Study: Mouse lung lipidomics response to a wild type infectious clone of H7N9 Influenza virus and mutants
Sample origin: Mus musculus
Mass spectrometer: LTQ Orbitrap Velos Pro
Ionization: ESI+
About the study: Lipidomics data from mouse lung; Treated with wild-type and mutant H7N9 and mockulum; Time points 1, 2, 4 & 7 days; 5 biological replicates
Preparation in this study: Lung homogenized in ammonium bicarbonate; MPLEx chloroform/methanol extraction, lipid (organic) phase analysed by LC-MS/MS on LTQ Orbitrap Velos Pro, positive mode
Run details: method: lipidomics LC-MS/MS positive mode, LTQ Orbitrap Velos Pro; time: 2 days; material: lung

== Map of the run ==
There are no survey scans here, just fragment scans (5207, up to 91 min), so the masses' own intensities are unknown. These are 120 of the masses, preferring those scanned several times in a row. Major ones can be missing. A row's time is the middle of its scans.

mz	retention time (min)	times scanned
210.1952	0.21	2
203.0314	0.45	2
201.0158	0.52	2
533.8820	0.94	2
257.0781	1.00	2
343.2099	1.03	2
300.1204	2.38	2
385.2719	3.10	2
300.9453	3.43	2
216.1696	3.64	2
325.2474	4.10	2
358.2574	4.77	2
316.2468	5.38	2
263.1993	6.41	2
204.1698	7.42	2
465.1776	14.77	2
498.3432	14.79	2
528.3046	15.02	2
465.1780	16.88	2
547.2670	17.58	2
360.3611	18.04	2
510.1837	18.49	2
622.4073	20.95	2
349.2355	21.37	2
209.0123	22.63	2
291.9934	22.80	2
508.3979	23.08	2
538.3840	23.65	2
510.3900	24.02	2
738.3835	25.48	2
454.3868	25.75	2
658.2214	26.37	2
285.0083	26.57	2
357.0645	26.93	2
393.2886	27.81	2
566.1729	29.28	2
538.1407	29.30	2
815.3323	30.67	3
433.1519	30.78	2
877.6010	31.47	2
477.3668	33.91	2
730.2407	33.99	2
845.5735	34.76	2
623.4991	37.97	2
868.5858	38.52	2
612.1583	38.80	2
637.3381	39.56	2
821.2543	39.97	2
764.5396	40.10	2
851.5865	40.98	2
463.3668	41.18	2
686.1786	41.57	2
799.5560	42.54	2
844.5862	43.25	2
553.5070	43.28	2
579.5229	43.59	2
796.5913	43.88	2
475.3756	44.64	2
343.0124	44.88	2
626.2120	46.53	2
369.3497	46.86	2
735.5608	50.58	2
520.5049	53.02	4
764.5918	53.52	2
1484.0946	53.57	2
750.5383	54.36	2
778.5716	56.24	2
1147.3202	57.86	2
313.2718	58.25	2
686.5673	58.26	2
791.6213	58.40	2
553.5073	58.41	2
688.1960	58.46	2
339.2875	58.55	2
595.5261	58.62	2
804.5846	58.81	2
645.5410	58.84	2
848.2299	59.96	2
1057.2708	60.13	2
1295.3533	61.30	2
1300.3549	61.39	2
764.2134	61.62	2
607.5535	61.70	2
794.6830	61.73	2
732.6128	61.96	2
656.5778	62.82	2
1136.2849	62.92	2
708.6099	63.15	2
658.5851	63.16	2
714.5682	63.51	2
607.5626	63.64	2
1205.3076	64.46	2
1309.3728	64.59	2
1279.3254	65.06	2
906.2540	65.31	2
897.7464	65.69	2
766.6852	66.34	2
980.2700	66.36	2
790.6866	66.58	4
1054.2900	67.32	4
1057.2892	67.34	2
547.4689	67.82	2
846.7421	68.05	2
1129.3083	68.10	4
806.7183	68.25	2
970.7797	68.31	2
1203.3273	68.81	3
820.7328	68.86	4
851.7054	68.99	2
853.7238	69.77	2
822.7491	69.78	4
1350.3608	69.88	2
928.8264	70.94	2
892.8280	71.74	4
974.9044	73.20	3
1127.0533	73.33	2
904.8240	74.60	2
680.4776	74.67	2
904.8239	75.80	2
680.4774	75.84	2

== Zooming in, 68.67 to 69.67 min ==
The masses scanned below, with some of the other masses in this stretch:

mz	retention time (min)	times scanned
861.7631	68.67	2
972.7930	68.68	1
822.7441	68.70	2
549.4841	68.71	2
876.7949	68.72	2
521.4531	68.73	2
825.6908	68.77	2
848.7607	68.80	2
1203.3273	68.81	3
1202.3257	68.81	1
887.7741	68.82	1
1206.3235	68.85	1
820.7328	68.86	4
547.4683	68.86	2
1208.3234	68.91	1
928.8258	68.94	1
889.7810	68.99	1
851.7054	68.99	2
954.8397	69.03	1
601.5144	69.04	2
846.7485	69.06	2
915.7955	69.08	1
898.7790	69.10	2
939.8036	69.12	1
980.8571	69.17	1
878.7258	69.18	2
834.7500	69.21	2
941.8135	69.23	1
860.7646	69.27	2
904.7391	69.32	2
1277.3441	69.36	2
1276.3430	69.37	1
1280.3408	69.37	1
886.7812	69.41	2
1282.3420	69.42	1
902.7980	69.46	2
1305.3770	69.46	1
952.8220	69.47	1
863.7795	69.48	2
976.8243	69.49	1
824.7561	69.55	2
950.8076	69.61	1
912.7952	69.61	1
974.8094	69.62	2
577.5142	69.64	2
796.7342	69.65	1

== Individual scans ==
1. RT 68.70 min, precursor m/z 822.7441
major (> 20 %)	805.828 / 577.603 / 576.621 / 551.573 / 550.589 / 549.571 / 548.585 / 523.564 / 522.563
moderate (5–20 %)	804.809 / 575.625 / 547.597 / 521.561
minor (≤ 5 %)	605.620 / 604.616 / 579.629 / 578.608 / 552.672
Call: Tentative composition C51H98NO6+. What was isolated is the M+2 isotope of that ion.

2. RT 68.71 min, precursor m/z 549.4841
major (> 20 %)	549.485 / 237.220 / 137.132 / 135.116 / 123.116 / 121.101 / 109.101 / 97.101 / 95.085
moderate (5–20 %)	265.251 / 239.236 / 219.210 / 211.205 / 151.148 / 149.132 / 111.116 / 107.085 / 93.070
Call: Likely formula C35H66O5 ([M+H-H2O]+, ion C35H65O4+). Likely class: Glycerolipids.
Annotated peaks:
  549.485 C35H65O4+ (precursor)
  265.251 C18H33O+
  239.236 C16H31O+
  237.220 C16H29O+
  219.210 C16H27+
  211.205 C14H27O+
  151.148 C11H19+
  149.132 C11H17+
  137.132 C10H17+
  135.116 C10H15+
  123.116 C9H15+
  121.101 C9H13+
  111.116 C8H15+
  109.101 C8H13+
  107.085 C8H11+
  97.101 C7H13+
  95.085 C7H11+
  93.070 C7H9+

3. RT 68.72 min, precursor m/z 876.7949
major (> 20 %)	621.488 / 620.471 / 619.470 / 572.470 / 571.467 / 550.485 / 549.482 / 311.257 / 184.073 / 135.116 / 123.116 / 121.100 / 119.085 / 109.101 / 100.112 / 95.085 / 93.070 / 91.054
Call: By mass alone: 135.116 C10H15+, 123.116 C9H15+, 121.100 C9H13+, 119.085 C9H11+, 109.101 C8H13+, 100.112 C6H14N+, 95.085 C7H11+, 93.070 C7H9+, 91.054 C7H7+.

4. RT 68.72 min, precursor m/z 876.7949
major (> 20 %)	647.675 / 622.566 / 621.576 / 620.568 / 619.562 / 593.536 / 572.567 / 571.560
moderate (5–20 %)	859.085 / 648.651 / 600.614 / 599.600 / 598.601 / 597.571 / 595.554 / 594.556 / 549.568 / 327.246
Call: Tentative composition C55H106NO6+.
Annotated peaks:
  621.576 C40H77O4+
  619.562 C40H75O4+
  599.600 C41H77NO+•
  598.601 C42H78O+•

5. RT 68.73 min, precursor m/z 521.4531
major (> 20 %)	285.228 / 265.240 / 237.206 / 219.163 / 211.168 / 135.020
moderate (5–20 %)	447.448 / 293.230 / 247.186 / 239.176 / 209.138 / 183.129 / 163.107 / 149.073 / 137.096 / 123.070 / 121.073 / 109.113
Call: The ion is C33H61O4+. A better scan would help confirm this. Much of the strong signal is not assigned to this ion.

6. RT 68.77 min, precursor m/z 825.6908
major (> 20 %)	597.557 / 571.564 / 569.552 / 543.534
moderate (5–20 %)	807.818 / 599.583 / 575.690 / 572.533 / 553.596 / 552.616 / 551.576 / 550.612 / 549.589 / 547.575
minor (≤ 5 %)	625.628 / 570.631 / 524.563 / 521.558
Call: Likely formula C51H94O6 ([M+Na]+, ion C51H94NaO6+). Likely class: Glycerolipids. A better scan would help confirm this.
Annotated peaks:
  625.628 C44H81O+
  571.564 C36H75O4+
  551.576 C37H75O2+
  543.534 C34H71O4+

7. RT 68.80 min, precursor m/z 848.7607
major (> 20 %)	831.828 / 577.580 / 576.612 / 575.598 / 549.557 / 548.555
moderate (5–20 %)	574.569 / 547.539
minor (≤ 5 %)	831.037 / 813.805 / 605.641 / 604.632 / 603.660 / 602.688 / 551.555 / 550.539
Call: The ion is C53H102NO6+. A better scan would help confirm this.

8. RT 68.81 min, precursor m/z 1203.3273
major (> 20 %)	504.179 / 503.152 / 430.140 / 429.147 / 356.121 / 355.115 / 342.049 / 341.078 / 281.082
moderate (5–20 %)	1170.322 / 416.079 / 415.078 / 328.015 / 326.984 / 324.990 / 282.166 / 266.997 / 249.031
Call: Reads as siloxane background ion. A better scan would help confirm this.

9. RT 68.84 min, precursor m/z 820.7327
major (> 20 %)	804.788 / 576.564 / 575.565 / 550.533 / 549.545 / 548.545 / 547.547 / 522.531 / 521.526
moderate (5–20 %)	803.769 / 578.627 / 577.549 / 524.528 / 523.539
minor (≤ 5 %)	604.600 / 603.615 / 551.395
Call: The ion is C51H98NO6+. A better scan would help confirm this.

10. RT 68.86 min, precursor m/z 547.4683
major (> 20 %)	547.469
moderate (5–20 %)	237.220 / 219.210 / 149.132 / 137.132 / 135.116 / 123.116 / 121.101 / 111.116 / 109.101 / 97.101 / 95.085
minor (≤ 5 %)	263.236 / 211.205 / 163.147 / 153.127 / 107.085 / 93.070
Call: The ion is C35H63O4+. Likely class: Glycerolipids.
Annotated peaks:
  547.469 C35H63O4+ (precursor)
  263.236 C18H31O+
  237.220 C16H29O+
  219.210 C16H27+
  211.205 C14H27O+
  163.147 C12H19+
  153.127 C10H17O+
  149.132 C11H17+
  137.132 C10H17+
  135.116 C10H15+
  123.116 C9H15+
  121.101 C9H13+
  111.116 C8H15+
  109.101 C8H13+
  107.085 C8H11+
  97.101 C7H13+
  95.085 C7H11+
  93.070 C7H9+

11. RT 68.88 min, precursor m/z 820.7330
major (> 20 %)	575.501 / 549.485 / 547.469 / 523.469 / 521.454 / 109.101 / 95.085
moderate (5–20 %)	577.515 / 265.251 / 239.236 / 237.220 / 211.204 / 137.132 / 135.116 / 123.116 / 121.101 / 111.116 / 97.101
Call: [M+NH4]+ of TG 48:2, C51H94O6 (rule-based lipid annotation). Only the total of carbons and double bonds is known.
Annotated peaks:
  577.515 C37H69O4+
  575.501 C37H67O4+
  549.485 C35H65O4+
  547.469 C35H63O4+
  523.469 C33H63O4+
  521.454 C33H61O4+
  265.251 C18H33O+
  239.236 C16H31O+
  237.220 C16H29O+
  211.204 C14H27O+
  137.132 C10H17+
  135.116 C10H15+
  123.116 C9H15+
  121.101 C9H13+
  111.116 C8H15+
  109.101 C8H13+
  97.101 C7H13+
  95.085 C7H11+

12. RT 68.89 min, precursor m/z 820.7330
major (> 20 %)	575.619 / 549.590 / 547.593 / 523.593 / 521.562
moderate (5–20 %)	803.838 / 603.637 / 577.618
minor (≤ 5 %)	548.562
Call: The ion is C51H98NO6+. A better scan would help confirm this.

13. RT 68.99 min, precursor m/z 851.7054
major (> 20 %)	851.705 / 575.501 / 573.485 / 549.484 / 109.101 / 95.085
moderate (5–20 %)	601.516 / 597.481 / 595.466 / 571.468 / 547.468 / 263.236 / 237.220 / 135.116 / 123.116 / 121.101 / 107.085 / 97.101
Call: Likely formula C53H96O6 ([M+Na]+, ion C53H96NaO6+). Likely class: Glycerolipids.
Annotated peaks:
  851.705 C53H96NaO6+ (precursor)
  597.481 C37H66NaO4+
  595.466 C37H64NaO4+
  263.236 C18H31O+
  237.220 C16H29O+
  135.116 C10H15+
  123.116 C9H15+
  121.101 C9H13+
  109.101 C8H13+
  107.085 C8H11+
  97.101 C7H13+
  95.085 C7H11+

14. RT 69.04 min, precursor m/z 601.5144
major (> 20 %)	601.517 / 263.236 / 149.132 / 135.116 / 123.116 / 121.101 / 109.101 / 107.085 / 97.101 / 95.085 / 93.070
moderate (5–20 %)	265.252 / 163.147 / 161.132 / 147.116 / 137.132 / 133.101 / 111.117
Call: Likely formula C39H70O5 ([M+H-H2O]+, ion C39H69O4+).
Annotated peaks:
  601.517 C39H69O4+ (precursor)
  265.252 C18H33O+
  263.236 C18H31O+
  163.147 C12H19+
  161.132 C12H17+
  149.132 C11H17+
  147.116 C11H15+
  137.132 C10H17+
  135.116 C10H15+
  133.101 C10H13+
  123.116 C9H15+
  121.101 C9H13+
  111.117 C8H15+
  109.101 C8H13+
  107.085 C8H11+
  97.101 C7H13+
  95.085 C7H11+
  93.070 C7H9+

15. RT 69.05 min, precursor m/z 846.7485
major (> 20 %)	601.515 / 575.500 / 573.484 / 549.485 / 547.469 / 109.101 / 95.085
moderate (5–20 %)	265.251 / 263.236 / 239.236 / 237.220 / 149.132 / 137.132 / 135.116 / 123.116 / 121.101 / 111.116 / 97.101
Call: Appears at about the same time as scan 13, and together they fit one molecule, C53H96O6, as [M+Na]+ there and [M+NH4]+ here. Level 3: TG 50:3 | C53H96O6 | [M+NH4]+.
Annotated peaks:
  601.515 C39H69O4+
  575.500 C37H67O4+
  573.484 C37H65O4+
  549.485 C35H65O4+
  547.469 C35H63O4+
  265.251 C18H33O+
  263.236 C18H31O+
  239.236 C16H31O+
  237.220 C16H29O+
  149.132 C11H17+
  137.132 C10H17+
  135.116 C10H15+
  123.116 C9H15+
  121.101 C9H13+
  111.116 C8H15+
  109.101 C8H13+
  97.101 C7H13+
  95.085 C7H11+

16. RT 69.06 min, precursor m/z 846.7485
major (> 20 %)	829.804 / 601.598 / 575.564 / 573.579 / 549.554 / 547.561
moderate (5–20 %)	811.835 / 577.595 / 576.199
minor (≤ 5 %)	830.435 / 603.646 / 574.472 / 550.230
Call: Comes out with scan 13, and together they fit one molecule, C53H96O6, as [M+Na]+ there and [M+NH4]+ here. The ion is then C53H100NO6+.

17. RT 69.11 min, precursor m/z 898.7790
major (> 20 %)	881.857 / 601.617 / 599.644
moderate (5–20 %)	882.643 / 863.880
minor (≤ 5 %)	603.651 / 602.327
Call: Tentative composition C57H104NO6+. A better scan would help confirm this.

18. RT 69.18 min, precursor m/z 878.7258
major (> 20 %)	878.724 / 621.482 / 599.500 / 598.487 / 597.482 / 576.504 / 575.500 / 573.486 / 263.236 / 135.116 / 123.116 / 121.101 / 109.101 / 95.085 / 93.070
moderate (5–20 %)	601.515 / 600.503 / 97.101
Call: By mass alone: 135.116 C10H15+, 123.116 C9H15+, 121.101 C9H13+, 109.101 C8H13+, 97.101 C7H13+, 95.085 C7H11+, 93.070 C7H9+.

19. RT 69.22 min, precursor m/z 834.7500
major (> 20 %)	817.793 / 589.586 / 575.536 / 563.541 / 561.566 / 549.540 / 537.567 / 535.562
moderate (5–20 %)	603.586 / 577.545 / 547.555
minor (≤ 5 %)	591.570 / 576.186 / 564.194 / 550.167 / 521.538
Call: The ion is C52H100NO6+. A better scan would help confirm this.

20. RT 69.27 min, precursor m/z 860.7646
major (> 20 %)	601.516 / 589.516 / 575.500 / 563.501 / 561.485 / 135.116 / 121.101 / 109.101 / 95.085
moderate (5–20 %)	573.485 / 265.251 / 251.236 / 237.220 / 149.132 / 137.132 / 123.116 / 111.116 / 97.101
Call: triacylglycerol; TG 51:3; C54H98O6; [M+NH4]+.
Annotated peaks:
  601.516 C39H69O4+
  589.516 C38H69O4+
  575.500 C37H67O4+
  573.485 C37H65O4+
  563.501 C36H67O4+
  561.485 C36H65O4+
  265.251 C18H33O+
  251.236 C17H31O+
  237.220 C16H29O+
  149.132 C11H17+
  137.132 C10H17+
  135.116 C10H15+
  123.116 C9H15+
  121.101 C9H13+
  111.116 C8H15+
  109.101 C8H13+
  97.101 C7H13+
  95.085 C7H11+

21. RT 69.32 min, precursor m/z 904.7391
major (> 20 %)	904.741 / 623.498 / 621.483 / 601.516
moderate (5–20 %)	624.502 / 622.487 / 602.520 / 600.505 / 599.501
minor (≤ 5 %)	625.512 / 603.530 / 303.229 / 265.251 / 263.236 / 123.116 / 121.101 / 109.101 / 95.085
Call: Tentative composition C57H100NaO6+.

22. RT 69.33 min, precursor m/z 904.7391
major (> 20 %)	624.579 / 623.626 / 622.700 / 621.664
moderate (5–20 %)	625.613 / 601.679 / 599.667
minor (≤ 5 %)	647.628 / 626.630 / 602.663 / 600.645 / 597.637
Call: Tentative composition C57H100NaO6+. What was isolated is the M+1 isotope of that ion.

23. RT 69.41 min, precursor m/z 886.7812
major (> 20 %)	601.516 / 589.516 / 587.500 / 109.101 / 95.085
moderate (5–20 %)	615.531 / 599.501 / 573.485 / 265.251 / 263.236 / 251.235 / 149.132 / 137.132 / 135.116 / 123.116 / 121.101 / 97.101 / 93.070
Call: Level 3: TG 53:4 | C56H100O6 | [M+NH4]+. Only the total of carbons and double bonds is known.
Annotated peaks:
  615.531 C40H71O4+
  601.516 C39H69O4+
  599.501 C39H67O4+
  589.516 C38H69O4+
  587.500 C38H67O4+
  573.485 C37H65O4+
  265.251 C18H33O+
  263.236 C18H31O+
  251.235 C17H31O+
  149.132 C11H17+
  137.132 C10H17+
  135.116 C10H15+
  123.116 C9H15+
  121.101 C9H13+
  109.101 C8H13+
  97.101 C7H13+
  95.085 C7H11+
  93.070 C7H9+

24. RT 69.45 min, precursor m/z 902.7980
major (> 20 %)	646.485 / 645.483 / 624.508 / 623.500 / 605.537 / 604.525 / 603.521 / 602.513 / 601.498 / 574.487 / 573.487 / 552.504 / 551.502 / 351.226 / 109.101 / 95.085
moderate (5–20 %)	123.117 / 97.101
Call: By mass alone: 123.117 C9H15+, 109.101 C8H13+, 97.101 C7H13+, 95.085 C7H11+.

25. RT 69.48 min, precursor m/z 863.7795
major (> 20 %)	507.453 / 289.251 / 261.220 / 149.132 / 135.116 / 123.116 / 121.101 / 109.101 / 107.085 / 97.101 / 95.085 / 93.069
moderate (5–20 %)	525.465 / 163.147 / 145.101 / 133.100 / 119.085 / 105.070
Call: By mass alone: 163.147 C12H19+, 149.132 C11H17+, 145.101 C11H13+, 135.116 C10H15+, 133.100 C10H13+, 123.116 C9H15+, 121.101 C9H13+, 119.085 C9H11+, 109.101 C8H13+, 107.085 C8H11+, 105.070 C8H9+, 97.101 C7H13+, 95.085 C7H11+, 93.069 C7H9+.

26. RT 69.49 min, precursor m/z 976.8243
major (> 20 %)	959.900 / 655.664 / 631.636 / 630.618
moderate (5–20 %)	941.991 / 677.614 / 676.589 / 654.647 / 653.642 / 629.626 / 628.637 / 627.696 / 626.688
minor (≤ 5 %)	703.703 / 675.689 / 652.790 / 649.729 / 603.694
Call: Tentative composition C63H110NO6+.

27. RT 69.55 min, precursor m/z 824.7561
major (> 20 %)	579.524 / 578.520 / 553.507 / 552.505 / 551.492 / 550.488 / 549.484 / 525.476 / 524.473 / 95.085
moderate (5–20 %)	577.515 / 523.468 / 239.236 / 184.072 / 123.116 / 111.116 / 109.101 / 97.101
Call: Tentative composition C51H100NO6+. What was isolated is the M+2 isotope of that ion.

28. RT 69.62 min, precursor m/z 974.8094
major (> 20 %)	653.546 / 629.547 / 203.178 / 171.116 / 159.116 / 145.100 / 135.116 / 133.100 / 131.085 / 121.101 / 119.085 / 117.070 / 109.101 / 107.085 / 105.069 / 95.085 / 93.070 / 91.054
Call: Tentative composition C63H108NO6+.
Annotated peaks:
  653.546 C43H73O4+
  629.547 C41H73O4+
  203.178 C15H23+
  171.116 C13H15+
  159.116 C12H15+
  145.100 C11H13+
  135.116 C10H15+
  133.100 C10H13+
  131.085 C10H11+
  121.101 C9H13+
  119.085 C9H11+
  117.070 C9H9+
  109.101 C8H13+
  107.085 C8H11+
  105.069 C8H9+
  95.085 C7H11+
  93.070 C7H9+
  91.054 C7H7+

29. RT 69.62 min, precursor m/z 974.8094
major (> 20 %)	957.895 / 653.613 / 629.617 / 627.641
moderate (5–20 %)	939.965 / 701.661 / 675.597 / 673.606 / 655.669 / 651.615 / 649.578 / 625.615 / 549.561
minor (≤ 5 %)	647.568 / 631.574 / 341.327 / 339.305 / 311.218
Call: Tentative composition C63H108NO6+.

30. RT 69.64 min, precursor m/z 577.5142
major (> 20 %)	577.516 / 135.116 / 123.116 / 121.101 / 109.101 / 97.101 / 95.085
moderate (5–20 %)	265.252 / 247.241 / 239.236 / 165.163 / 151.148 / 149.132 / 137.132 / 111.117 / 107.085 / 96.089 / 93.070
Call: The ion is C37H69O4+. Likely class: Glycerolipids.
Annotated peaks:
  577.516 C37H69O4+ (precursor)
  265.252 C18H33O+
  247.241 C18H31+
  239.236 C16H31O+
  165.163 C12H21+
  151.148 C11H19+
  149.132 C11H17+
  137.132 C10H17+
  135.116 C10H15+
  123.116 C9H15+
  121.101 C9H13+
  111.117 C8H15+
  109.101 C8H13+
  107.085 C8H11+
  97.101 C7H13+
  95.085 C7H11+
  93.070 C7H9+

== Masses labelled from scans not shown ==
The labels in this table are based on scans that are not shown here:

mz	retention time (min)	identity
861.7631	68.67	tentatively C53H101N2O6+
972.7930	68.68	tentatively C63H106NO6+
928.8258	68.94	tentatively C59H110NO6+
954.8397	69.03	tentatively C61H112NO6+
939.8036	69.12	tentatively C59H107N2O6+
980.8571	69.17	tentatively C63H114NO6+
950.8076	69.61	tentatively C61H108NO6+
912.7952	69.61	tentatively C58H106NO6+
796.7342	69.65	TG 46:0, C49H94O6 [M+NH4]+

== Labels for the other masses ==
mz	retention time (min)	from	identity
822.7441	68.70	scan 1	perhaps an isotope peak of C51H98NO6+
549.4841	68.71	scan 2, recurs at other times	probably C35H66O5 [M+H-H2O]+ (perhaps background, or a peak's tail)
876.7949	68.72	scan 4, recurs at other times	tentatively C55H106NO6+ (perhaps background, or a peak's tail)
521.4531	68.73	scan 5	probably C33H61O4+ (the spectrum may be mixed)
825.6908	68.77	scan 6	probably C51H94O6 [M+Na]+
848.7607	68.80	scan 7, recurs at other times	probably C53H102NO6+ (perhaps background, or a peak's tail)
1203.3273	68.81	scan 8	probably a siloxane background ion
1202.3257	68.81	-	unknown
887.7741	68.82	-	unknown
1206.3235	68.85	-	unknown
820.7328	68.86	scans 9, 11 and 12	TG 48:2, C51H94O6 [M+NH4]+
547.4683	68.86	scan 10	C35H63O4+
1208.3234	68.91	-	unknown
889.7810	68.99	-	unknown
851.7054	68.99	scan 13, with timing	probably [M+Na]+ of the molecule that gives 846.7485 (TG 50:3)
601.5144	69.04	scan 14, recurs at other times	probably C39H70O5 [M+H-H2O]+ (perhaps background, or a peak's tail)
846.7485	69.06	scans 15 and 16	TG 50:3, C53H96O6 [M+NH4]+
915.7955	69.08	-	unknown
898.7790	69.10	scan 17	tentatively C57H104NO6+
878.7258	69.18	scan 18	unknown
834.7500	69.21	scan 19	probably C52H100NO6+
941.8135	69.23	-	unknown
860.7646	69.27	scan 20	TG 51:3, C54H98O6 [M+NH4]+
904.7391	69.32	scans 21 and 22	perhaps an isotope peak of C57H100NaO6+
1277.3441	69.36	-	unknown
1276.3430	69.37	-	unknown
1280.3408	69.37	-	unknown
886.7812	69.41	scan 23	TG 53:4, C56H100O6 [M+NH4]+
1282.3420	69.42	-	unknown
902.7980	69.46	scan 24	unknown
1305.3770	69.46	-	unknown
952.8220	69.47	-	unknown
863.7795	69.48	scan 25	unknown
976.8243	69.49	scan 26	tentatively C63H110NO6+
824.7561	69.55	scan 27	perhaps an isotope peak of C51H100NO6+
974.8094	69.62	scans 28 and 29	tentatively C63H108NO6+
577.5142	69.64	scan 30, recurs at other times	C37H69O4+ (perhaps background, or a peak's tail)

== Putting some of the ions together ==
- At 69.06 min, 2 masses probably come from one molecule, TG 50:3 (C53H96O6): 846.7485 [M+NH4]+ and 851.7054 [M+Na]+.